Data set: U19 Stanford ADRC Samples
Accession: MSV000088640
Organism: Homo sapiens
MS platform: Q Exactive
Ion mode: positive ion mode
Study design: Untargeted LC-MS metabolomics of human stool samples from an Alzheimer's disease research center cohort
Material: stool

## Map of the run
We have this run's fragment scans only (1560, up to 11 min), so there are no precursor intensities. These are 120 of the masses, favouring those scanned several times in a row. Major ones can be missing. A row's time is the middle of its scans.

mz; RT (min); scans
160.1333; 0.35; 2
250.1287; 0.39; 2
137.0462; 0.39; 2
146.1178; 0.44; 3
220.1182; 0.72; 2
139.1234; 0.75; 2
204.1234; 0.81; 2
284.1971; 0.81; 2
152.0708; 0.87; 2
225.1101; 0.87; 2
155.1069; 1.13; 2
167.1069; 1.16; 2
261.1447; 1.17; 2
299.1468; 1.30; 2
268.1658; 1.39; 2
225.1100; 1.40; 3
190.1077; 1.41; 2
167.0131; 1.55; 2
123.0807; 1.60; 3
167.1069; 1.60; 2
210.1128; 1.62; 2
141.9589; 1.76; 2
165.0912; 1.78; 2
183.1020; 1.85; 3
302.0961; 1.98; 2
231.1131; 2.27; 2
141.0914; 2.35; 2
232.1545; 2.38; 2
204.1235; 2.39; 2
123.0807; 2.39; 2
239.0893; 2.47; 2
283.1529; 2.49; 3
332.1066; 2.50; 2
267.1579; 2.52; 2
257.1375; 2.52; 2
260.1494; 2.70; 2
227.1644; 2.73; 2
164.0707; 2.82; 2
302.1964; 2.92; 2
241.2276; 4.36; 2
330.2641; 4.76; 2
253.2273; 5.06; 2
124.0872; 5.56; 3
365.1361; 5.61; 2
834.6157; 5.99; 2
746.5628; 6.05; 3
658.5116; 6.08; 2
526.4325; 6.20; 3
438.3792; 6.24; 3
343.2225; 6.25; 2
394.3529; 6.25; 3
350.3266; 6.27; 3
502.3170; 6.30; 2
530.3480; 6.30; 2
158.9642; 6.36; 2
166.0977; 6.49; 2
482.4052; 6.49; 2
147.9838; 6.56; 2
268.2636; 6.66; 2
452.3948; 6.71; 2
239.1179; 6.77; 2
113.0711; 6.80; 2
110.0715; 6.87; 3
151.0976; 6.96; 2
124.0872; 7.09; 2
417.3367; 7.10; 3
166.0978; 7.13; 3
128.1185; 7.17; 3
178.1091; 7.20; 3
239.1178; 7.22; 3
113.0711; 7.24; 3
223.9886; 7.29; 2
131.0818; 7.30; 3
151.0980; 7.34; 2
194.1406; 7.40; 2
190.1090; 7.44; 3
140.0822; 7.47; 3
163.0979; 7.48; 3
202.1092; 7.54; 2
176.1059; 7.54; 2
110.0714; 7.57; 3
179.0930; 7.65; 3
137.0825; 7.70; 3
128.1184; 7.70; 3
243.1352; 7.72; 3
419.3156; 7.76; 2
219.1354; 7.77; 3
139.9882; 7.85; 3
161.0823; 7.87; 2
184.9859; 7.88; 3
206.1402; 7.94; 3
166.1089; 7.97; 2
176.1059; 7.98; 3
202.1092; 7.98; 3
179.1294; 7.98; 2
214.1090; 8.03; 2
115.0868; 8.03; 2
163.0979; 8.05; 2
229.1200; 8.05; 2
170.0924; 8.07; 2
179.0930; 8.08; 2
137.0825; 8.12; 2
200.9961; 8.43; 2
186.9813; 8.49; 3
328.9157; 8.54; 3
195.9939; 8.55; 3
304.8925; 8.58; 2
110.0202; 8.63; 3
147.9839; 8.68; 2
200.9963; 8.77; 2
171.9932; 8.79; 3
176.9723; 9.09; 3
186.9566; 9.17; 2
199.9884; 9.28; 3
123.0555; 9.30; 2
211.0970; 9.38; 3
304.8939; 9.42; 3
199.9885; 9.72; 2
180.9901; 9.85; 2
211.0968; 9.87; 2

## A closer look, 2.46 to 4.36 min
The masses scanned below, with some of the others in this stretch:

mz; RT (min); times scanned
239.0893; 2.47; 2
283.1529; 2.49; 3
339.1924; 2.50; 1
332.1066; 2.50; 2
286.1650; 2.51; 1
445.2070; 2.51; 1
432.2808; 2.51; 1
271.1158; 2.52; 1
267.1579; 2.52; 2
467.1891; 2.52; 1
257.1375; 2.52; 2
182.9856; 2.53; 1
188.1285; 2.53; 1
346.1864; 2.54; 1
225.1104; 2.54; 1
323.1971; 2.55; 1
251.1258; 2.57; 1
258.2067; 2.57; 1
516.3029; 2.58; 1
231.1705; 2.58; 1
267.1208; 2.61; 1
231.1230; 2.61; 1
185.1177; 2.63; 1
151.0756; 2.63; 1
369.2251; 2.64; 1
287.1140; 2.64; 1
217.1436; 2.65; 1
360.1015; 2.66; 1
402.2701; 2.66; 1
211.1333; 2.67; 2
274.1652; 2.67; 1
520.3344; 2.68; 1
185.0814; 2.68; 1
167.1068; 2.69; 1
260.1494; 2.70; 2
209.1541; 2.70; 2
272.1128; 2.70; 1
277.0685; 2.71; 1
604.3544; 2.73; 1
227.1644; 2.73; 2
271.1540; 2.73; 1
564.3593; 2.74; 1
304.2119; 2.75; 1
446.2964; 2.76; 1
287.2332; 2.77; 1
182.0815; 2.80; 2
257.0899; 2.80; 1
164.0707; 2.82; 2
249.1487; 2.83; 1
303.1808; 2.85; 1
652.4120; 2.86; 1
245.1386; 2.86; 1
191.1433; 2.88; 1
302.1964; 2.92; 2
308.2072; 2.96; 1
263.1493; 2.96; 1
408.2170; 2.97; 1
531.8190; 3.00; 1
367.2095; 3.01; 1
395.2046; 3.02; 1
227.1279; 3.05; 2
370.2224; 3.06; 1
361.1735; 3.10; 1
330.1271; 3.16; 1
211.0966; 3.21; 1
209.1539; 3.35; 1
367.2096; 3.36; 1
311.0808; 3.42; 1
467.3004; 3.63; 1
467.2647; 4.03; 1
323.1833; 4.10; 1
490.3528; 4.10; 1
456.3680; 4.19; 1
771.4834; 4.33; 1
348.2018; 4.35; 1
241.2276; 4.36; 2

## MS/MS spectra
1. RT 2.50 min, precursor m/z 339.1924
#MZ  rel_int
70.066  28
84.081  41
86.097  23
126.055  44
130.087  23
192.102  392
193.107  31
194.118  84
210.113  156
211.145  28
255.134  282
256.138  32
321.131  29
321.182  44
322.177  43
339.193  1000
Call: Ion formula probably C17H27N2O5+. Estimated probability 0.51.
Annotated peaks:
- 70.066: C4H8N+
- 84.081: C5H10N+
- 86.097: C5H12N+
- 126.055: C6H8NO2+
- 130.087: C6H12NO2+
- 192.102: C11H14NO2+
- 194.118: C11H16NO2+
- 210.113: C11H16NO3+
- 211.145: C11H19N2O2+
- 255.134: C12H19N2O4+ (loss of C5H8O)
- 321.182: C17H25N2O4+ (loss of H2O)
- 339.193: C17H27N2O5+ (precursor)

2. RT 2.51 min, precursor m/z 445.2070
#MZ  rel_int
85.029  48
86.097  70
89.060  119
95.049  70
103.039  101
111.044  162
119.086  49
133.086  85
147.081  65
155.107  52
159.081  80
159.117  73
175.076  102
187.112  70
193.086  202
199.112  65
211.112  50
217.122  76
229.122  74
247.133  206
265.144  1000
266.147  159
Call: Level 3: C21H32O10 | [M+H]+ | CC(C=CC1(O)C2(C)COC1(C)CC(OC1OC(CO)C(O)C(O)C1O)C2)=CC(=O)O or isomer. Belongs to Lipids and lipid-like molecules / Prenol lipids.
Annotated peaks:
- 85.029: C4H5O2+
- 95.049: C6H7O+
- 111.044: C6H7O2+
- 119.086: C9H11+
- 147.081: C10H11O+
- 159.081: C11H11O+
- 159.117: C12H15+
- 175.076: C11H11O2+
- 187.112: C13H15O+
- 193.086: C11H13O3+
- 199.112: C14H15O+
- 211.112: C15H15O+
- 217.122: C14H17O2+
- 229.122: C15H17O2+
- 247.133: C15H19O3+
- 265.144: C15H21O4+

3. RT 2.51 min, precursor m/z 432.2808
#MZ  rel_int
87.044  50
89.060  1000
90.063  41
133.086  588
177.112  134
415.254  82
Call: [M+NH4]+ of C18H38O10, probably Nonaethylene glycol, OCCOCCOCCOCCOCCOCCOCCOCCOCCO. Estimated probability 0.88. Likely class: Organooxygen compounds.
Annotated peaks:
- 87.044: C4H7O2+
- 89.060: C4H9O2+ (piece *CCOCCO)
- 133.086: C6H13O3+ (piece *CCOCCOCCO)
- 177.112: C8H17O4+ (piece *CCOCCOCCOCCO)
- 415.254: C18H39O10+ (loss of NH3)
Structure candidates for C18H38O10 [M+NH4]+, most likely first:
- Nonaethylene glycol, OCCOCCOCCOCCOCCOCCOCCOCCOCCO, p=0.88
- none of these, p=0.12

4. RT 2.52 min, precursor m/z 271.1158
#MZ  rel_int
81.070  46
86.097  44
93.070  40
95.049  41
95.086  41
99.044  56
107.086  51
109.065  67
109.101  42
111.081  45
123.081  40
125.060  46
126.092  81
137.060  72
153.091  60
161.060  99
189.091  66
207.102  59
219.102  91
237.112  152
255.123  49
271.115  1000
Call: Fragments with one fitting formula: 126.092 C7H12NO+, 111.081 C7H11O+, 109.101 C8H13+, 109.065 C7H9O+, 107.086 C8H11+, 99.044 C5H7O2+, 95.086 C7H11+, 95.049 C6H7O+, 93.070 C7H9+, 86.097 C5H12N+, 81.070 C6H9+. Commonly read as 86.097 (leucine or isoleucine immonium), though other structures fit.

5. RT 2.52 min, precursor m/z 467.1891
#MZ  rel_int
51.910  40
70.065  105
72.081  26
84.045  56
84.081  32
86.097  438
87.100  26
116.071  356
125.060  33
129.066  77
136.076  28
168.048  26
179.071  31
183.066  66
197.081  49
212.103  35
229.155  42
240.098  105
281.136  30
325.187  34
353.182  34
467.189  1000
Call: Elutes with scan 2, and the two masses fit one molecule, C21H32O10, as [M+H]+ there and [M+Na]+ here. From this scan alone: Formula candidates: C19H27N6O8+ 0.52. Top candidate: [M+H]+ of C19H26N6O8. Assuming C19H27N6O8+: assigned ions: 353.182 C16H25N4O5+, 325.187 C15H25N4O4+, 240.098 C10H14N3O4+, 229.155 C11H21N2O3+, 212.103 C9H14N3O3+, 197.081 C10H13O4+, 183.066 C9H11O4+, 179.071 C10H11O3+, 136.076 C8H10NO+, 129.066 C5H9N2O2+, 125.060 C7H9O2+, 116.071 C5H10NO2+, 86.097 C5H12N+, 84.081 C5H10N+, 84.045 C4H6NO+, 72.081 C4H10N+, 70.065 C4H8N+.

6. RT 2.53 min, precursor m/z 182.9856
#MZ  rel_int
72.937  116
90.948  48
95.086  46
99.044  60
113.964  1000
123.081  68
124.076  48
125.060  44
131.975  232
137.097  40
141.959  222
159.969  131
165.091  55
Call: Reads as inorganic or metal-containing ion. Estimated probability 0.80.

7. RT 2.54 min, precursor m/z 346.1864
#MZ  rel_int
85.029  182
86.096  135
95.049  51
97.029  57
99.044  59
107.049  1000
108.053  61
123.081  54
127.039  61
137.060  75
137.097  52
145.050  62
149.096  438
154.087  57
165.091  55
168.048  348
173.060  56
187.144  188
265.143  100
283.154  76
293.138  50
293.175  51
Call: C16H28NO7+; most likely C16H24O7 as [M+NH4]+. No structure assigned. Estimated probability 0.94.
Annotated peaks:
- 85.029: C4H5O2+
- 95.049: C6H7O+
- 97.029: C5H5O2+
- 99.044: C5H7O2+
- 107.049: C7H7O+
- 123.081: C8H11O+
- 127.039: C6H7O3+
- 137.060: C8H9O2+
- 137.097: C9H13O+
- 145.050: C6H9O4+
- 149.096: C10H13O+
- 154.087: C8H12NO2+
- 165.091: C10H13O2+
- 173.060: C11H9O2+
- 265.143: C15H21O4+
- 283.154: C15H23O5+ (loss of CH5NO2)
- 293.138: C16H21O5+ (loss of 2 H2O + NH3)
Structure candidates for C16H24O7 [M+NH4]+, most likely first:
- Rhododendrin, CC(CCc1ccc(O)cc1)OC1OC(CO)C(O)C(O)C1O, p=0.42
- CC(O)CCc1ccc(OC2OC(CO)C(O)C(O)C2O)cc1, p=0.18
- none of these, p=0.40

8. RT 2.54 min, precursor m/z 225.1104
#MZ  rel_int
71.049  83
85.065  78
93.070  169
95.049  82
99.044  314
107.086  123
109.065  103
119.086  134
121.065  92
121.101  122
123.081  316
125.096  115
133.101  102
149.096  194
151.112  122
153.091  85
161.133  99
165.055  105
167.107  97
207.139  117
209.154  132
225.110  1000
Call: Ion formula probably C10H18NaO4+. The call may need more than this one scan. Estimated probability 0.66.
Annotated peaks:
- 71.049: C4H7O+
- 85.065: C5H9O+
- 93.070: C7H9+
- 95.049: C6H7O+
- 99.044: C5H7O2+
- 107.086: C8H11+
- 109.065: C7H9O+
- 119.086: C9H11+
- 121.065: C8H9O+
- 121.101: C9H13+
- 123.081: C8H11O+
- 125.096: C8H13O+
- 133.101: C10H13+
- 149.096: C10H13O+
- 151.112: C10H15O+
- 153.091: C9H13O2+
- 167.107: C10H15O2+
- 225.110: C10H18NaO4+ (precursor)

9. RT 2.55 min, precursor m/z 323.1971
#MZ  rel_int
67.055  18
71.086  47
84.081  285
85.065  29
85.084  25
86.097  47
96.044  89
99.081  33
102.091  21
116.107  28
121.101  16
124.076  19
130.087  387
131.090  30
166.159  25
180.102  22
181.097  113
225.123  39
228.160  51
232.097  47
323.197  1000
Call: Ion formula probably C17H27N2O4+. The call may need more than this one scan. Estimated probability 0.53.
Annotated peaks:
- 67.055: C5H7+
- 71.086: C5H11+
- 84.081: C5H10N+
- 85.065: C5H9O+
- 86.097: C5H12N+
- 96.044: C5H6NO+
- 99.081: C6H11O+
- 102.091: C5H12NO+
- 116.107: C6H14NO+
- 121.101: C9H13+
- 124.076: C7H10NO+
- 130.087: C6H12NO2+
- 166.159: C11H20N+
- 180.102: C10H14NO2+
- 181.097: C9H13N2O2+
- 225.123: C11H17N2O3+ (loss of C6H10O)
- 228.160: C12H22NO3+ (loss of C5H5NO)
- 323.197: C17H27N2O4+ (precursor)

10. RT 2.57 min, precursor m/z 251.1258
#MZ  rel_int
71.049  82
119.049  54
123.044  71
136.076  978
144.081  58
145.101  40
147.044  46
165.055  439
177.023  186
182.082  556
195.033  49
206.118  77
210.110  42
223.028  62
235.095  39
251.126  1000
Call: Ion formula probably C12H20NaO4+. This scan alone may not settle the call.

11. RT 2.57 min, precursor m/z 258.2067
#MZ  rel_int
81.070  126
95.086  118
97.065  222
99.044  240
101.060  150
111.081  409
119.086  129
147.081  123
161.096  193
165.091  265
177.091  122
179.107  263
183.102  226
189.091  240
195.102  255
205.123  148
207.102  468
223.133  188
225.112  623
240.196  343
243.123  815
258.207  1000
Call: Ion formula C14H28NO3+; adduct and structure open. This scan alone may not settle the call. Much of the strong signal is not assigned to this ion.

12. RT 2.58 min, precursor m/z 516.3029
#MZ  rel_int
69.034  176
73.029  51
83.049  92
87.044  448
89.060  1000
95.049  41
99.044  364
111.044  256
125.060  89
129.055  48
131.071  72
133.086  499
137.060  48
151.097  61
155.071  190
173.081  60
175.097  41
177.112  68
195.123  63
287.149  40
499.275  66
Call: Ion formula probably C22H46NO12+. Estimated probability 0.69.
Annotated peaks:
- 69.034: C4H5O+
- 73.029: C3H5O2+
- 83.049: C5H7O+
- 87.044: C4H7O2+
- 89.060: C4H9O2+
- 95.049: C6H7O+
- 99.044: C5H7O2+
- 111.044: C6H7O2+
- 125.060: C7H9O2+
- 129.055: C6H9O3+
- 131.071: C6H11O3+
- 133.086: C6H13O3+
- 137.060: C8H9O2+
- 151.097: C6H15O4+
- 155.071: C8H11O3+
- 173.081: C8H13O4+
- 175.097: C8H15O4+
- 177.112: C8H17O4+
- 195.123: C8H19O5+
- 499.275: C22H43O12+ (loss of NH3)
Structure candidates for C22H42O12 [M+NH4]+, most likely first:
- OCCOCCOCCOCCOC1COC2C(OCCOCCOCCOCCO)COC12, p=0.28
- O=C(CCCCC(=O)OCCOCCOCCOCCO)OCCOCCOCCOCCO, p=0.06
- OCCOCCOCCOCCOCCOC1COC2C(OCCOCCOCCO)COC12 (in silico), p=0.03
- none of these, p=0.63

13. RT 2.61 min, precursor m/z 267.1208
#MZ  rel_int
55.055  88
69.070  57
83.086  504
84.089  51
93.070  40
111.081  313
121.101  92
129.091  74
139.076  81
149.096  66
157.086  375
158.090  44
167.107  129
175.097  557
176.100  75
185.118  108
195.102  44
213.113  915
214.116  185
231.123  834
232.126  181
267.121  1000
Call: C12H20NaO5+; most likely C12H20O5 as [M+Na]+. No structure assigned. Estimated probability 0.81.
Annotated peaks:
- 55.055: C4H7+
- 69.070: C5H9+
- 83.086: C6H11+
- 93.070: C7H9+
- 111.081: C7H11O+
- 121.101: C9H13+
- 129.091: C7H13O2+
- 139.076: C8H11O2+
- 149.096: C10H13O+
- 157.086: C8H13O3+
- 167.107: C10H15O2+
- 175.097: C8H15O4+ (loss of C4H5NaO)
- 185.118: C10H17O3+ (loss of C2H3NaO2)
- 195.102: C11H15O3+
- 213.113: C11H17O4+ (loss of CH3NaO)
- 231.123: C11H19O5+ (loss of CHNa)
- 267.121: C12H20NaO5+ (precursor)

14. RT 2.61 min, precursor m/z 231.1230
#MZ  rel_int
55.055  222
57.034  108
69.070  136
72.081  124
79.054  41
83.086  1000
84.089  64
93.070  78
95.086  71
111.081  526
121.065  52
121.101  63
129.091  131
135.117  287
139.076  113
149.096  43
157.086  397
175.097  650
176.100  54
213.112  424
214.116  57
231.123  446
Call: C11H19O5+; most likely C11H18O5 as [M+H]+. No structure assigned. Estimated probability 0.87.
Annotated peaks:
- 55.055: C4H7+
- 57.034: C3H5O+
- 69.070: C5H9+
- 79.054: C6H7+
- 83.086: C6H11+
- 93.070: C7H9+
- 95.086: C7H11+
- 111.081: C7H11O+
- 121.065: C8H9O+
- 121.101: C9H13+
- 129.091: C7H13O2+
- 135.117: C10H15+ (loss of CH4O5)
- 139.076: C8H11O2+ (loss of C3H8O3)
- 149.096: C10H13O+
- 157.086: C8H13O3+ (loss of C3H6O2)
- 175.097: C8H15O4+ (loss of C3H4O)
- 213.112: C11H17O4+ (loss of H2O)
- 231.123: C11H19O5+ (precursor)
Structure candidates for C11H18O5 [M+H]+, most likely first:
- 8-(oxiran-2-ylmethoxy)-8-oxooctanoic acid, O=C(O)CCCCCCC(=O)OCC1CO1, p=0.28
- none of these, p=0.72

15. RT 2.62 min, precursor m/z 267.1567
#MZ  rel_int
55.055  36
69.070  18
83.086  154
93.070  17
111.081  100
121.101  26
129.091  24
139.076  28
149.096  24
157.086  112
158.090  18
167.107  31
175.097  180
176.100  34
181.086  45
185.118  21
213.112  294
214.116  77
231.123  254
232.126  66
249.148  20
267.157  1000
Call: C13H24NaO4+; most likely C13H24O4 as [M+Na]+. No structure assigned.

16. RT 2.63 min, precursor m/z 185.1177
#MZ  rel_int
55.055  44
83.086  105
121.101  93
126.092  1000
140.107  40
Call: C10H17O3+; most likely C10H16O3 as [M+H]+. No structure assigned. Much of the strong signal is not assigned to this ion.

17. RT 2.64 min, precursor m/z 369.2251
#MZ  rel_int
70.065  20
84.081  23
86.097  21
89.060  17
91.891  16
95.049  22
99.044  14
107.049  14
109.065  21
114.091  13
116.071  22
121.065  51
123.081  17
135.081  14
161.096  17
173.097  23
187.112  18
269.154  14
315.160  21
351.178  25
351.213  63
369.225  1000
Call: Fragments with one fitting formula: 135.081 C9H11O+, 123.081 C8H11O+, 121.065 C8H9O+, 116.071 C5H10NO2+, 114.091 C6H12NO+, 109.065 C7H9O+, 107.049 C7H7O+, 99.044 C5H7O2+, 95.049 C6H7O+, 89.060 C4H9O2+, 86.097 C5H12N+, 84.081 C5H10N+, 70.065 C4H8N+. Commonly read as 89.060 (polyethylene glycol unit), 86.097 (leucine or isoleucine immonium), 84.081 (lysine or pipecolate immonium), though other structures fit.

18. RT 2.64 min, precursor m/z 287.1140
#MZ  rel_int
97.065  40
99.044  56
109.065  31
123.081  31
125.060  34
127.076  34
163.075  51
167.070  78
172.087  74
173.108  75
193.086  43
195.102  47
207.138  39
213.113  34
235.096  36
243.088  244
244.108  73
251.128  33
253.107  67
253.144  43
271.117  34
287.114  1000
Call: [M+H]+ of C14H14N4O3, probably 10-(2-hydroxyethyl)-7,8-dimethylbenzo[g]pteridine-2,4-dione, Cc1cc2nc3c(=O)[nH]c(=O)nc-3n(CCO)c2cc1C. Estimated probability 0.71.
Annotated peaks:
- 97.065: C6H9O+
- 99.044: C5H7O2+
- 109.065: C7H9O+
- 123.081: C8H11O+
- 125.060: C7H9O2+
- 127.076: C7H11O2+
- 163.075: C10H11O2+
- 167.070: C9H11O3+
- 172.087: C10H10N3+
- 173.108: C11H13N2+
- 193.086: C11H13O3+ (loss of C3H2N4)
- 235.096: C11H13N3O3+•
- 243.088: C12H11N4O2+ (loss of C2H4O)
- 244.108: C13H14N3O2+ (loss of HNCO)
- 287.114: C14H15N4O3+ (precursor)
Structure candidates for C14H14N4O3 [M+H]+, most likely first:
- 10-(2-hydroxyethyl)-7,8-dimethylbenzo[g]pteridine-2,4-dione, Cc1cc2nc3c(=O)[nH]c(=O)nc-3n(CCO)c2cc1C, p=0.71
- none of these, p=0.29

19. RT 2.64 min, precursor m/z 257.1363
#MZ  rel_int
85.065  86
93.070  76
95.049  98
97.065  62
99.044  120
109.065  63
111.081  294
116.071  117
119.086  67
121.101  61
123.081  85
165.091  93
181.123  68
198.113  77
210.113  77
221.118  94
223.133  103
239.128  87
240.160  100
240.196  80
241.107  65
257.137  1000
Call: Fragments with one fitting formula: 121.101 C9H13+, 119.086 C9H11+, 93.070 C7H9+, 85.065 C5H9O+.

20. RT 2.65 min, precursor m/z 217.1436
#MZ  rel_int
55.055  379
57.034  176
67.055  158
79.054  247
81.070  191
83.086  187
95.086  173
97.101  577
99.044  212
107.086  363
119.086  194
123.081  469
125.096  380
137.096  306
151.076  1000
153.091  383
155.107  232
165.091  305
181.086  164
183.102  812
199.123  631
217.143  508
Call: Tentatively the lipid MG 8:1 (C11H20O4, [M+H]+). Estimated probability 0.55.
Annotated peaks:
- 55.055: C4H7+
- 57.034: C3H5O+
- 67.055: C5H7+
- 79.054: C6H7+
- 81.070: C6H9+
- 83.086: C6H11+
- 95.086: C7H11+
- 97.101: C7H13+
- 99.044: C5H7O2+
- 107.086: C8H11+
- 119.086: C9H11+
- 123.081: C8H11O+
- 125.096: C8H13O+ (loss of C3H8O3)
- 137.096: C9H13O+
- 151.076: C9H11O2+
- 153.091: C9H13O2+
- 155.107: C9H15O2+ (loss of C2H6O2)
- 165.091: C10H13O2+
- 183.102: C10H15O3+
- 217.143: C11H21O4+ (precursor)

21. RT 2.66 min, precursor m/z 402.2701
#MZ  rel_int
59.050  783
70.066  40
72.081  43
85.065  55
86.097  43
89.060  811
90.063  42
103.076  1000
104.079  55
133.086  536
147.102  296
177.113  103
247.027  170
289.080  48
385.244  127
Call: [M+NH4]+ of C17H36O9; best candidate, uncertain: COCCOCCOCCOCCOCCOCCOCCOCCO. Estimated probability 0.69. Likely class: Organooxygen compounds.
Annotated peaks:
- 59.050: C3H7O+
- 85.065: C5H9O+
- 89.060: C4H9O2+
- 103.076: C5H11O2+
- 133.086: C6H13O3+
- 147.102: C7H15O3+
- 177.113: C8H17O4+
- 385.244: C17H37O9+ (loss of NH3)
Structure candidates for C17H36O9 [M+NH4]+, most likely first:
- COCCOCCOCCOCCOCCOCCOCCOCCO, p=0.69
- none of these, p=0.31

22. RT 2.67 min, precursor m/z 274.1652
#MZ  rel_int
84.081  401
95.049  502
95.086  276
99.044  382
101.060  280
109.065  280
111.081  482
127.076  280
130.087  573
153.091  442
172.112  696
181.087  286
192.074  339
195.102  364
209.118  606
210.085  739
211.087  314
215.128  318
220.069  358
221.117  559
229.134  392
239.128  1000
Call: Ion formula probably C13H24NO5+. Estimated probability 0.80.
Annotated peaks:
- 84.081: C5H10N+
- 95.049: C6H7O+
- 95.086: C7H11+
- 99.044: C5H7O2+
- 101.060: C5H9O2+
- 109.065: C7H9O+
- 111.081: C7H11O+
- 127.076: C7H11O2+
- 130.087: C6H12NO2+
- 153.091: C9H13O2+
- 172.112: C12H14N+
- 181.087: C10H13O3+
- 195.102: C11H15O3+
- 209.118: C12H17O3+
- 215.128: C11H19O4+ (loss of C2H5NO)
- 221.117: C13H17O3+ (loss of 2 H2O + NH3)
- 239.128: C13H19O4+ (loss of H2O + NH3)

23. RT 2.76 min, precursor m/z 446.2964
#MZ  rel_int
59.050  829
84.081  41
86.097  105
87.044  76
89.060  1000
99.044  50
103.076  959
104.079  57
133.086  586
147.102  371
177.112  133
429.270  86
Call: [M+NH4]+ of C19H40O10, probably nonaethylene glycol monomethyl ether, COCCOCCOCCOCCOCCOCCOCCOCCOCCO. Estimated probability 0.73. Likely class: Organooxygen compounds.
Annotated peaks:
- 59.050: C3H7O+
- 87.044: C4H7O2+
- 89.060: C4H9O2+
- 99.044: C5H7O2+
- 103.076: C5H11O2+ (piece *CCOCCOC)
- 133.086: C6H13O3+
- 147.102: C7H15O3+ (piece *CCOCCOCCOC)
- 177.112: C8H17O4+
- 429.270: C19H41O10+ (loss of NH3)
Structure candidates for C19H40O10 [M+NH4]+, most likely first:
- nonaethylene glycol monomethyl ether, COCCOCCOCCOCCOCCOCCOCCOCCOCCO, p=0.73
- none of these, p=0.27

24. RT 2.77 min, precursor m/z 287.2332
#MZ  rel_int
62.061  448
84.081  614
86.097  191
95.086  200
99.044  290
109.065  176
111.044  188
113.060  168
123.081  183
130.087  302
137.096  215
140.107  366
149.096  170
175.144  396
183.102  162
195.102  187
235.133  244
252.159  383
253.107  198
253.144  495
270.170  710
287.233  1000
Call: Fragments with one fitting formula: 140.107 C8H14NO+, 137.096 C9H13O+, 130.087 C6H12NO2+, 123.081 C8H11O+, 113.060 C6H9O2+, 109.065 C7H9O+, 99.044 C5H7O2+, 95.086 C7H11+, 86.097 C5H12N+, 84.081 C5H10N+, 62.061 C2H8NO+. Commonly read as 86.097 (leucine or isoleucine immonium), 84.081 (lysine or pipecolate immonium), though other structures fit.

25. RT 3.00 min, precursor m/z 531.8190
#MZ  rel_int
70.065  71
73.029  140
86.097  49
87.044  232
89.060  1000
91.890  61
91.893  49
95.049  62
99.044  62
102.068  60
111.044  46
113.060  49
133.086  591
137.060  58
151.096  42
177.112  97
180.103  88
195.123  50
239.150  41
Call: Fragments with one fitting formula: 137.060 C8H9O2+, 133.086 C6H13O3+, 99.044 C5H7O2+, 95.049 C6H7O+, 89.060 C4H9O2+, 87.044 C4H7O2+, 73.029 C3H5O2+, 70.065 C4H8N+. Commonly read as 133.086 (polyethylene glycol unit), 89.060 (polyethylene glycol unit), though other structures fit.

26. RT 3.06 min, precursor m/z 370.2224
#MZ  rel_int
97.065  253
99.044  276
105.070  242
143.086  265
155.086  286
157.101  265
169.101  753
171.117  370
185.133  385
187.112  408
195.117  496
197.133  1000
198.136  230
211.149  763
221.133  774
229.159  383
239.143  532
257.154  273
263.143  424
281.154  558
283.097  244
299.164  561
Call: C19H32NO6+; most likely C19H28O6 as [M+NH4]+. No structure assigned. Estimated probability 0.90.
Annotated peaks:
- 97.065: C6H9O+
- 99.044: C5H7O2+
- 105.070: C8H9+
- 143.086: C11H11+
- 155.086: C12H11+
- 157.101: C12H13+
- 169.101: C13H13+
- 171.117: C13H15+
- 185.133: C14H17+
- 187.112: C13H15O+
- 195.117: C15H15+
- 197.133: C15H17+
- 211.149: C16H19+
- 221.133: C17H17+
- 229.159: C16H21O+
- 239.143: C17H19O+
- 257.154: C17H21O2+
- 281.154: C19H21O2+
- 299.164: C19H23O3+

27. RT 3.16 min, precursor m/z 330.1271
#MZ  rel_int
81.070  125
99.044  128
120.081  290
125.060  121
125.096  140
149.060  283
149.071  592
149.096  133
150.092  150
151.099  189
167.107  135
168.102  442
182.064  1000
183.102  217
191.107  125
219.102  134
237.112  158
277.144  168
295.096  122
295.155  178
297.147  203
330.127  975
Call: [M+H]+ of C17H19N3O2S, probably Ufiprazole, COc1ccc2nc(SCc3ncc(C)c(OC)c3C)[nH]c2c1. Estimated probability 0.75. Likely class: Benzimidazoles.
Annotated peaks:
- 81.070: C6H9+
- 99.044: C5H7O2+
- 120.081: C8H10N+
- 125.060: C7H9O2+
- 125.096: C8H13O+
- 149.060: C9H9O2+
- 149.071: C8H9N2O+ (piece *c1nc2ccc(OC)cc2[nH]1)
- 149.096: C10H13O+
- 150.092: C9H12NO+ (piece *Cc1ncc(C)c(OC)c1C)
- 151.099: C9H13NO+•
- 167.107: C10H15O2+
- 168.102: C9H14NO2+
- 182.064: C9H12NOS+ (piece *SCc1ncc(C)c(OC)c1C)
- 191.107: C12H15O2+
- 297.147: C17H19N3O2+•
- 330.127: C17H20N3O2S+ (precursor)
Structure candidates for C17H19N3O2S [M+H]+, most likely first:
- Ufiprazole, COc1ccc2nc(SCc3ncc(C)c(OC)c3C)[nH]c2c1, p=0.75
- COc1c(C)cnc(CSC2=Nc3nc(CO)ccc3C2)c1C, p=0.05
- COc1ccc2[nH]c(SCc3ncc(C)c(OC)c3C)cc2n1, p=0.05
- none of these, p=0.15

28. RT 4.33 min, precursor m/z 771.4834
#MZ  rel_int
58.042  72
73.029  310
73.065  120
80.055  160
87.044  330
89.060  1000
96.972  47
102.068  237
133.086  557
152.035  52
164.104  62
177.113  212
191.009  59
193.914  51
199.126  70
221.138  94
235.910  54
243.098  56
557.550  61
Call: Fragments with one fitting formula: 133.086 C6H13O3+, 89.060 C4H9O2+, 87.044 C4H7O2+, 73.065 C4H9O+, 73.029 C3H5O2+. Commonly read as 133.086 (polyethylene glycol unit), 89.060 (polyethylene glycol unit), though other structures fit.

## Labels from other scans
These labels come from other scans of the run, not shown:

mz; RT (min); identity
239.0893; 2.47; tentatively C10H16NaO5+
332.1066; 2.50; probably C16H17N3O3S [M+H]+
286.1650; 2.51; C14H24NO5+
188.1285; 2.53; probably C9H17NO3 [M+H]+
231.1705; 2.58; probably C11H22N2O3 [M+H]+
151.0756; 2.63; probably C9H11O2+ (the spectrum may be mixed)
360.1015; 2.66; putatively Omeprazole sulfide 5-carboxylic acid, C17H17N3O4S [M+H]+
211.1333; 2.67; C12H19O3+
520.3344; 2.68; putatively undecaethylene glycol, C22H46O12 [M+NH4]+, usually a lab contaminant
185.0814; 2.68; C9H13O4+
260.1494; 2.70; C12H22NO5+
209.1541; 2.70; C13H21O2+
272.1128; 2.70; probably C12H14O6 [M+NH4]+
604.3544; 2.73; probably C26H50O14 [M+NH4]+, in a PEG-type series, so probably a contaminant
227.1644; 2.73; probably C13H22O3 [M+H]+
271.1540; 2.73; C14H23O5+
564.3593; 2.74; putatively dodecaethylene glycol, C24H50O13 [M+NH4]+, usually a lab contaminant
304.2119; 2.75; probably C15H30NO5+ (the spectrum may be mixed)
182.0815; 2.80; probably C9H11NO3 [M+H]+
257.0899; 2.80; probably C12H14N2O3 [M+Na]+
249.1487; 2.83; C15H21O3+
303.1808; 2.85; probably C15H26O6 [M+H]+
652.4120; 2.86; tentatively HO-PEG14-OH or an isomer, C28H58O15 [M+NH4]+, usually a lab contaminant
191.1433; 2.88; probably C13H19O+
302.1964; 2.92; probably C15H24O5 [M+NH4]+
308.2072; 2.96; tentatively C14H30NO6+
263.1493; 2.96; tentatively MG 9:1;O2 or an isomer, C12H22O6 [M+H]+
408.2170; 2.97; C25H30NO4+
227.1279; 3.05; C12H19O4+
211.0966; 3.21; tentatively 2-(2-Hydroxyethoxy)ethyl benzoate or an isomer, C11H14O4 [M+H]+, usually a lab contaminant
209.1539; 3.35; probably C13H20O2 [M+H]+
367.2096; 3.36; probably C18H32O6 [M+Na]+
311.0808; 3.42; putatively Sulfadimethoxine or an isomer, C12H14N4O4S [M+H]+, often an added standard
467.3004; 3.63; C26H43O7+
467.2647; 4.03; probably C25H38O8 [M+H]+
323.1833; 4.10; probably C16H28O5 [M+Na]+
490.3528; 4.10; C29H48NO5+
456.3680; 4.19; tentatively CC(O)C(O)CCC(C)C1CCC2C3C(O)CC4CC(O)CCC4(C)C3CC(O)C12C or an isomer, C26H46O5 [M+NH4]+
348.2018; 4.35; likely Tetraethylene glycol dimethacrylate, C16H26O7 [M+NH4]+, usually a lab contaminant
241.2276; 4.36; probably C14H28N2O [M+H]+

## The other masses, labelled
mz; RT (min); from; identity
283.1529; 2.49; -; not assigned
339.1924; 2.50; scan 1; tentatively C17H27N2O5+
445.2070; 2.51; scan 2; tentatively CC(C=CC1(O)C2(C)COC1(C)CC(OC1OC(CO)C(O)C(O)C1O)C2)=CC(=O)O or an isomer, C21H32O10 [M+H]+
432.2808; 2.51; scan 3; likely Nonaethylene glycol, C18H38O10 [M+NH4]+, usually a lab contaminant
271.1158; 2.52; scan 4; not assigned
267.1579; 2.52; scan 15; probably C13H24O4 [M+Na]+
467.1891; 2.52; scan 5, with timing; probably [M+Na]+ of the molecule that gives 445.2070 (C21H32O10)
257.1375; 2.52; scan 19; not assigned
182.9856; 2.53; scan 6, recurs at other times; probably an inorganic or metal-containing ion (perhaps background, or a peak's tail)
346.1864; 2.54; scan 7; probably C16H24O7 [M+NH4]+
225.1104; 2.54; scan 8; tentatively C10H18NaO4+
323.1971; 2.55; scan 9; tentatively C17H27N2O4+
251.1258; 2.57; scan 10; tentatively C12H20NaO4+
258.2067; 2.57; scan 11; probably C14H28NO3+ (the spectrum may be mixed)
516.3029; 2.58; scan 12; tentatively C22H46NO12+, in a PEG-type series, so probably a contaminant
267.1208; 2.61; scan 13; probably C12H20O5 [M+Na]+
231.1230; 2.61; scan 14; probably C11H18O5 [M+H]+
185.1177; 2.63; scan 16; probably C10H16O3 [M+H]+ (the spectrum may be mixed)
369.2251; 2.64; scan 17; not assigned
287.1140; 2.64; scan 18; likely 10-(2-hydroxyethyl)-7,8-dimethylbenzo[g]pteridine-2,4-dione, C14H14N4O3 [M+H]+
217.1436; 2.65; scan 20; tentatively MG 8:1, C11H20O4 [M+H]+
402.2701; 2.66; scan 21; tentatively COCCOCCOCCOCCOCCOCCOCCOCCO, C17H36O9 [M+NH4]+, usually a lab contaminant
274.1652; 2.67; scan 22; tentatively C13H24NO5+
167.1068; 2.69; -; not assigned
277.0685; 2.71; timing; probably [M+Na]+ of the molecule that gives 272.1128 (C12H14O6)
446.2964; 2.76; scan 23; likely nonaethylene glycol monomethyl ether, C19H40O10 [M+NH4]+, usually a lab contaminant
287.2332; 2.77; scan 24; not assigned
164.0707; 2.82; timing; probably [M+H-H2O]+ of the molecule that gives 182.0815 (C9H11NO3)
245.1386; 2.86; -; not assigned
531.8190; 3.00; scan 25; not assigned
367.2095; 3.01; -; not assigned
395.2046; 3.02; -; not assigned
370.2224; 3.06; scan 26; probably C19H28O6 [M+NH4]+
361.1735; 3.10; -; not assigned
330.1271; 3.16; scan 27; likely Ufiprazole, C17H19N3O2S [M+H]+
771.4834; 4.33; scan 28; not assigned

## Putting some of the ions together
- At 2.51 min, 2 masses probably come from one molecule, tentatively CC(C=CC1(O)C2(C)COC1(C)CC(OC1OC(CO)C(O)C(O)C1O)C2)=CC(=O)O or an isomer (C21H32O10): 445.2070 [M+H]+ and 467.1891 [M+Na]+.
- At 2.70 min, 2 masses probably come from one molecule, C12H14O6: 272.1128 [M+NH4]+ and 277.0685 [M+Na]+.
- At 2.80 min, 2 masses probably come from one molecule, C9H11NO3: 182.0815 [M+H]+ and 164.0707 [M+H-H2O]+.